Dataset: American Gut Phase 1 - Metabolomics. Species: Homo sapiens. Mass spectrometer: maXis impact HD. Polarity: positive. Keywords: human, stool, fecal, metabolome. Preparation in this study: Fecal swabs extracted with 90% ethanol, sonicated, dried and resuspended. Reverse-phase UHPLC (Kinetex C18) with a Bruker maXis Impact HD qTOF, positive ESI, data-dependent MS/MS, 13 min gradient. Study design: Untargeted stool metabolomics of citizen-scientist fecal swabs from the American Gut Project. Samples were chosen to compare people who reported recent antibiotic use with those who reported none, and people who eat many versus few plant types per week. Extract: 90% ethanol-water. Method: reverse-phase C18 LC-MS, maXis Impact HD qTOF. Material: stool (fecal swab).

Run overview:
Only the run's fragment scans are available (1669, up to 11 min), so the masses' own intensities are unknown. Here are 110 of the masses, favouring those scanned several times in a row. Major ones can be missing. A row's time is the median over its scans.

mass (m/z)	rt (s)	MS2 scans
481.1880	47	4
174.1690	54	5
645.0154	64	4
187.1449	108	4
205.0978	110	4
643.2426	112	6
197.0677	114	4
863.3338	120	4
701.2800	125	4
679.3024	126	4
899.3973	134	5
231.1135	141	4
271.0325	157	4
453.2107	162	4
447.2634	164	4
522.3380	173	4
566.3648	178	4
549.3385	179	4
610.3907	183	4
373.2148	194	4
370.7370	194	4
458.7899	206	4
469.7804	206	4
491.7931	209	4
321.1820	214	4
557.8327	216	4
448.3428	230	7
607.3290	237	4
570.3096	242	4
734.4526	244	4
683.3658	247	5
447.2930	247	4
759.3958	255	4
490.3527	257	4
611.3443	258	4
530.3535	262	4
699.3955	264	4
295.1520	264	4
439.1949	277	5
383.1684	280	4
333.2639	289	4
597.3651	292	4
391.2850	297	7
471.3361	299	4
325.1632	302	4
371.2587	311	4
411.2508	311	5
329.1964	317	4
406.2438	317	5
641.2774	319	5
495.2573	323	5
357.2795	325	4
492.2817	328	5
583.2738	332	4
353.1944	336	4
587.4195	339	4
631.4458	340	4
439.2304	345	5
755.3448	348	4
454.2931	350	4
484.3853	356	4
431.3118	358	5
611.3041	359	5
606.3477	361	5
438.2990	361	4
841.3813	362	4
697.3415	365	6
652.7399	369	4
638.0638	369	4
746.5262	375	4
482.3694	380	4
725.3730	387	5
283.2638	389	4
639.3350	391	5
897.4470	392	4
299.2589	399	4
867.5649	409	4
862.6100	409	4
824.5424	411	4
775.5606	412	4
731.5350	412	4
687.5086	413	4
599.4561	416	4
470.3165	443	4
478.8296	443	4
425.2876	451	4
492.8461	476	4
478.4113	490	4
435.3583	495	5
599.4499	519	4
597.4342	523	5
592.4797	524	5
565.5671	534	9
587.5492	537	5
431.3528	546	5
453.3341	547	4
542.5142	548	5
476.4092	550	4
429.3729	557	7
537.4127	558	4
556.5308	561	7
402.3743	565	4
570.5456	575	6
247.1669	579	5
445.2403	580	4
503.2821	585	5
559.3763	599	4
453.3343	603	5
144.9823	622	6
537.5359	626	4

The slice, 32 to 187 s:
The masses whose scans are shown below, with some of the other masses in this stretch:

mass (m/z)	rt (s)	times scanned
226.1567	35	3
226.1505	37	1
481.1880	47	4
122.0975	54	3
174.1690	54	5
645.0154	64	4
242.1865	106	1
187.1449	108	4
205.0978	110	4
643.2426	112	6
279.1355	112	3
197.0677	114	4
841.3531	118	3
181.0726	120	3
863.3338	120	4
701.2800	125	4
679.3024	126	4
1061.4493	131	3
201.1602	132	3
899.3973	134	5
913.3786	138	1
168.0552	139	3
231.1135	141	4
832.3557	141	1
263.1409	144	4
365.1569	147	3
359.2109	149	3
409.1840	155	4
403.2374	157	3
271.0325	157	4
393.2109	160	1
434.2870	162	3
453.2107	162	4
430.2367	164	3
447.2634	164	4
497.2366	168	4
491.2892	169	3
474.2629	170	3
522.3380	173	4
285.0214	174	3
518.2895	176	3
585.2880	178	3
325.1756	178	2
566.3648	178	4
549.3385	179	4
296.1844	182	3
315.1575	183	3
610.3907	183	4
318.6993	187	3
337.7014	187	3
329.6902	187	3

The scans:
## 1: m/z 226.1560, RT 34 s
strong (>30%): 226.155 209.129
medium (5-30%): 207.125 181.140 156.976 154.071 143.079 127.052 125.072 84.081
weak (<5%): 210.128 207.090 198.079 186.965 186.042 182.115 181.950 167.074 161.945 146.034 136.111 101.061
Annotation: Likely formula C11H19N3O2 ([M+H]+, ion C11H20N3O2+). This scan alone may not settle the call.
Possible structures for C11H19N3O2 [M+H]+ (probability): NCCCCC1NC(=O)C2CCCN2C1=O, p=36%; something else, p=64%

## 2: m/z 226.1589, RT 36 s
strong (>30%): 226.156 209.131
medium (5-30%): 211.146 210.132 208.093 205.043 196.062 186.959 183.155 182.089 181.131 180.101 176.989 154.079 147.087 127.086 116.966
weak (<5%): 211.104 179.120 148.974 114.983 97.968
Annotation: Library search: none. Ranked ion formulas (unconfirmed): C16H20N+ 0.15. Mass differences fit NH3 to 209.131.

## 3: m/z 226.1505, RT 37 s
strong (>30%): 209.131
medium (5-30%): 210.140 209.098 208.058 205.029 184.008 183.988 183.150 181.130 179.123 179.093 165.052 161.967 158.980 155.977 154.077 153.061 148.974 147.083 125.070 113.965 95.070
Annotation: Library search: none. No formula scored well. Mass differences fit CH3NO to 181.130.

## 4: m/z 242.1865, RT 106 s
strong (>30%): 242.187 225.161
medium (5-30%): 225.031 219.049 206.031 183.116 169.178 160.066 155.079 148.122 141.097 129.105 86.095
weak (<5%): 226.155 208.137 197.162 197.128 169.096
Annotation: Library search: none. Ranked ion formulas (unconfirmed): C12H24N3O2+ 0.63. Top candidate: [M+H]+ of C12H23N3O2. Mass differences fit NH3 to 225.161.

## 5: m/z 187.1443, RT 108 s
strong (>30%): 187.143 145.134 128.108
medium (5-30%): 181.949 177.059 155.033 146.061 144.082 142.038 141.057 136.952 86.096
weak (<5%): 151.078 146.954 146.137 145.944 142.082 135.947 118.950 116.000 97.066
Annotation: Likely formula C9H18N2O2 ([M+H]+, ion C9H19N2O2+).

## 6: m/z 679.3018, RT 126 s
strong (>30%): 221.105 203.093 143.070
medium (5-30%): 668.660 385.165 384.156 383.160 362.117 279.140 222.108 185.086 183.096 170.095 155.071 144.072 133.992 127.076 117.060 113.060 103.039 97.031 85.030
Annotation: Best ion formula, uncertain: C28H47N4O15+. This ion alone may not settle the call.

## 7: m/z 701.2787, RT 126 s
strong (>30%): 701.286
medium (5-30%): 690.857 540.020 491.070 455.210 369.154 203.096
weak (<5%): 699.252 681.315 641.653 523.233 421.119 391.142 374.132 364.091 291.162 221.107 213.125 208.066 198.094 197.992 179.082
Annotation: Best ion formula, uncertain: C27H50NaO19+. This ion alone may not settle the call.

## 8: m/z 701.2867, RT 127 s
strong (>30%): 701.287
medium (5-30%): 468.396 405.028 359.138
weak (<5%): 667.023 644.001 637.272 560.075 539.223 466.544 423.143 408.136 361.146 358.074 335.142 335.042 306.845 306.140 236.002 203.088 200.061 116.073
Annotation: Best ion formula, uncertain: C28H46N4NaO15+. This ion alone may not settle the call.

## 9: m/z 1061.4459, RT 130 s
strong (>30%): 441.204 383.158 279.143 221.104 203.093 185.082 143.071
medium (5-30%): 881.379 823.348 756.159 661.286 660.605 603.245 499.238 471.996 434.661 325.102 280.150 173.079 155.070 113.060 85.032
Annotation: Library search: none. No formula scored well. Mass differences fit C6H12O6 to 881.379. Low-mass fragments fit 113.060 C6H9O2+.

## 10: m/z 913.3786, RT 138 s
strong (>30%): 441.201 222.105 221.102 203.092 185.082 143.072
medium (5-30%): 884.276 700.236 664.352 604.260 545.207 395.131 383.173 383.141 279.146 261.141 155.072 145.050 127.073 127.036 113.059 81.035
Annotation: Best ion formula, uncertain: C36H65O26+. This scan alone may not settle the call.

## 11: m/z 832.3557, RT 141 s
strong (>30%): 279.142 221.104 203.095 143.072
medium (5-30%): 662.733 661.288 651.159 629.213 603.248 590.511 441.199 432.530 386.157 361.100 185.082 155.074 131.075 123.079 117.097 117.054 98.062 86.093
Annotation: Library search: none. No formula scored well. Low-mass fragments fit 117.054 C5H9O3+.

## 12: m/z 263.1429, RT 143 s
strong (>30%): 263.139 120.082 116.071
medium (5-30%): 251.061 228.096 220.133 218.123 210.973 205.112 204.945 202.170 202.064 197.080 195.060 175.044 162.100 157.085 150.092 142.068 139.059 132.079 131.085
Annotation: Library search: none. No formula scored well. Low-mass fragments fit 131.085 C10H11+, 116.071 C5H10NO2+.

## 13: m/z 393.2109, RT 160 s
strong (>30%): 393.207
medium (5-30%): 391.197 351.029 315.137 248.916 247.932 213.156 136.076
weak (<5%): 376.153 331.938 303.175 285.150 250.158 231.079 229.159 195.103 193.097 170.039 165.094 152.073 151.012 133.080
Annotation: Best ion formula, uncertain: C16H34NaO9+. This ion alone may not settle the call.

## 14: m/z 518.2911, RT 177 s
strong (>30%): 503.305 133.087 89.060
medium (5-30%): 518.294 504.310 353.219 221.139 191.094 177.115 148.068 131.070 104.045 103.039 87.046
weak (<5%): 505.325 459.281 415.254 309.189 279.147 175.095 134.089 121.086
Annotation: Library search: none. No formula scored well. Low-mass fragments fit 131.070 C6H11O3+, 103.039 C4H7O3+, 89.060 C4H9O2+. Possible markers: 89.060 (polyethylene glycol unit).

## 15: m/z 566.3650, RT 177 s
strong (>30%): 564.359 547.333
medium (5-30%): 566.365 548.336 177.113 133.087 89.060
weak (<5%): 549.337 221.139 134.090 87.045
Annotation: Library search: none. No formula scored well. Low-mass fragments fit 89.060 C4H9O2+. Possible markers: 89.060 (polyethylene glycol unit).

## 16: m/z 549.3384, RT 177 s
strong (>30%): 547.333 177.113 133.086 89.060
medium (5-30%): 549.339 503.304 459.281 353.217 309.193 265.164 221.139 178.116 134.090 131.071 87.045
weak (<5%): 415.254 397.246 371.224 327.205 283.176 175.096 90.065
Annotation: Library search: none. No formula scored well. Low-mass fragments fit 89.060 C4H9O2+, 87.045 C4H7O2+. Possible markers: 89.060 (polyethylene glycol unit).

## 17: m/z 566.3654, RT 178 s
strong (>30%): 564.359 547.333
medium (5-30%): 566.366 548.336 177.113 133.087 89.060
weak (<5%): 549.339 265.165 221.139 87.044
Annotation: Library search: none. No formula scored well. Low-mass fragments fit 89.060 C4H9O2+. Possible markers: 89.060 (polyethylene glycol unit).

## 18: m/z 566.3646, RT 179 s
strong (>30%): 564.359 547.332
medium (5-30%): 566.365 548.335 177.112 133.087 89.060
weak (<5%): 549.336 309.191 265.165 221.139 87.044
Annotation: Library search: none. No formula scored well. Low-mass fragments fit 89.060 C4H9O2+. Possible markers: 89.060 (polyethylene glycol unit).

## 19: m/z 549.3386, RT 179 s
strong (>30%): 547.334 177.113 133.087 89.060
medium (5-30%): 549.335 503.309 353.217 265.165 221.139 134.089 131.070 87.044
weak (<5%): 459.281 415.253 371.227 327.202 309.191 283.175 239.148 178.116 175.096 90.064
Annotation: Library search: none. No formula scored well. Low-mass fragments fit 131.070 C6H11O3+, 89.060 C4H9O2+, 87.044 C4H7O2+. Possible markers: 89.060 (polyethylene glycol unit).

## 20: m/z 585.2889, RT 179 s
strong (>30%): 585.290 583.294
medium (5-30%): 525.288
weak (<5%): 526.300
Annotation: Best ion formula, uncertain: C24H50KO13+. This ion alone may not settle the call. Some main peaks are unassigned, so the spectrum may be mixed.

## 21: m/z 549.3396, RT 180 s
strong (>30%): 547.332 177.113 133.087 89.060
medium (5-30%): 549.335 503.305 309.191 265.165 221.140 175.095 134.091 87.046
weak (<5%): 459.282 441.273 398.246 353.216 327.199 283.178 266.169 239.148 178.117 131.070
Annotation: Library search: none. No formula scored well. Low-mass fragments fit 89.060 C4H9O2+. Possible markers: 89.060 (polyethylene glycol unit).

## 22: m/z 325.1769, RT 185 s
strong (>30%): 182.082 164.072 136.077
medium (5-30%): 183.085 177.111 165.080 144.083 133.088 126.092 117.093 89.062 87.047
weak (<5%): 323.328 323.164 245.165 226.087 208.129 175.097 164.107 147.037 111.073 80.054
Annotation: Best ion formula, uncertain: C16H25N2O5+. This ion alone may not settle the call.

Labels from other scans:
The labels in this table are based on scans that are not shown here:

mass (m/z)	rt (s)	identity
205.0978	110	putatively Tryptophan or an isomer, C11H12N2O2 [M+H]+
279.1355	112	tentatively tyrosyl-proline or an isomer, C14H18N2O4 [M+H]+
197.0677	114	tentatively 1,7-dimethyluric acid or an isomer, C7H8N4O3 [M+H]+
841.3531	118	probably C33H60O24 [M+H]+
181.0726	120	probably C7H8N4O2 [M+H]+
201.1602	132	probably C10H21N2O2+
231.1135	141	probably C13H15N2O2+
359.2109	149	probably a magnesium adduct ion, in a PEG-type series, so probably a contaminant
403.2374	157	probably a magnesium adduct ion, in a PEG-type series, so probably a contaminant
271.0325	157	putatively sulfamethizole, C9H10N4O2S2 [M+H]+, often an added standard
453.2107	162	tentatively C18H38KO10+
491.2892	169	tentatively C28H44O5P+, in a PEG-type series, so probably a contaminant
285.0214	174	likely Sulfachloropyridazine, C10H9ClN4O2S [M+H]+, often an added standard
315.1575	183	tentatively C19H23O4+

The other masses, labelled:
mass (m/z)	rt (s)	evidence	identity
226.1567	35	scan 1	probably C11H19N3O2 [M+H]+
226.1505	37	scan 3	unknown
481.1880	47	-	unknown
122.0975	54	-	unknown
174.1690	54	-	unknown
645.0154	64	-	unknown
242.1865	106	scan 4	unknown
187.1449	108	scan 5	probably C9H18N2O2 [M+H]+
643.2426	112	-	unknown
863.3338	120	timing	probably [M+Na]+ of the molecule that gives 841.3531 (C33H60O24)
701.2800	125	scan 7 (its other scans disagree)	tentatively C27H50NaO19+
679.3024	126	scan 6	tentatively C28H47N4O15+
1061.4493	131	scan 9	unknown
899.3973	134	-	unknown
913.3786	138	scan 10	tentatively C36H65O26+
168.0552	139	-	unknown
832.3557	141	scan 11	unknown
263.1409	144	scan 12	unknown
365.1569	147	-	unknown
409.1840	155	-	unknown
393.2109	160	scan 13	tentatively C16H34NaO9+
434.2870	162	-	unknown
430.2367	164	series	likely a PEG-type polymer or detergent, in a series with steps of C2H4O
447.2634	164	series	likely a PEG-type polymer or detergent, in a series with steps of C2H4O
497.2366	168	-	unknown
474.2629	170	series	likely a PEG-type polymer or detergent, in a series with steps of C2H4O
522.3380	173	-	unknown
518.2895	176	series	likely a PEG-type polymer or detergent, in a series with steps of C2H4O
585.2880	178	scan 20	tentatively C24H50KO13+ (the spectrum may be mixed)
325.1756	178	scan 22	tentatively C16H25N2O5+
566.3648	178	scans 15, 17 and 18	unknown
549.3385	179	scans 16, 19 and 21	unknown
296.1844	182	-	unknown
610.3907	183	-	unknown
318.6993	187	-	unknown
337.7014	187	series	likely a PEG-type polymer or detergent, in a series with steps of C2H4O
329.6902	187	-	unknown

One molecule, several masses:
- At 118 s, 2 masses probably come from one molecule, C33H60O24: 841.3531 [M+H]+ and 863.3338 [M+Na]+.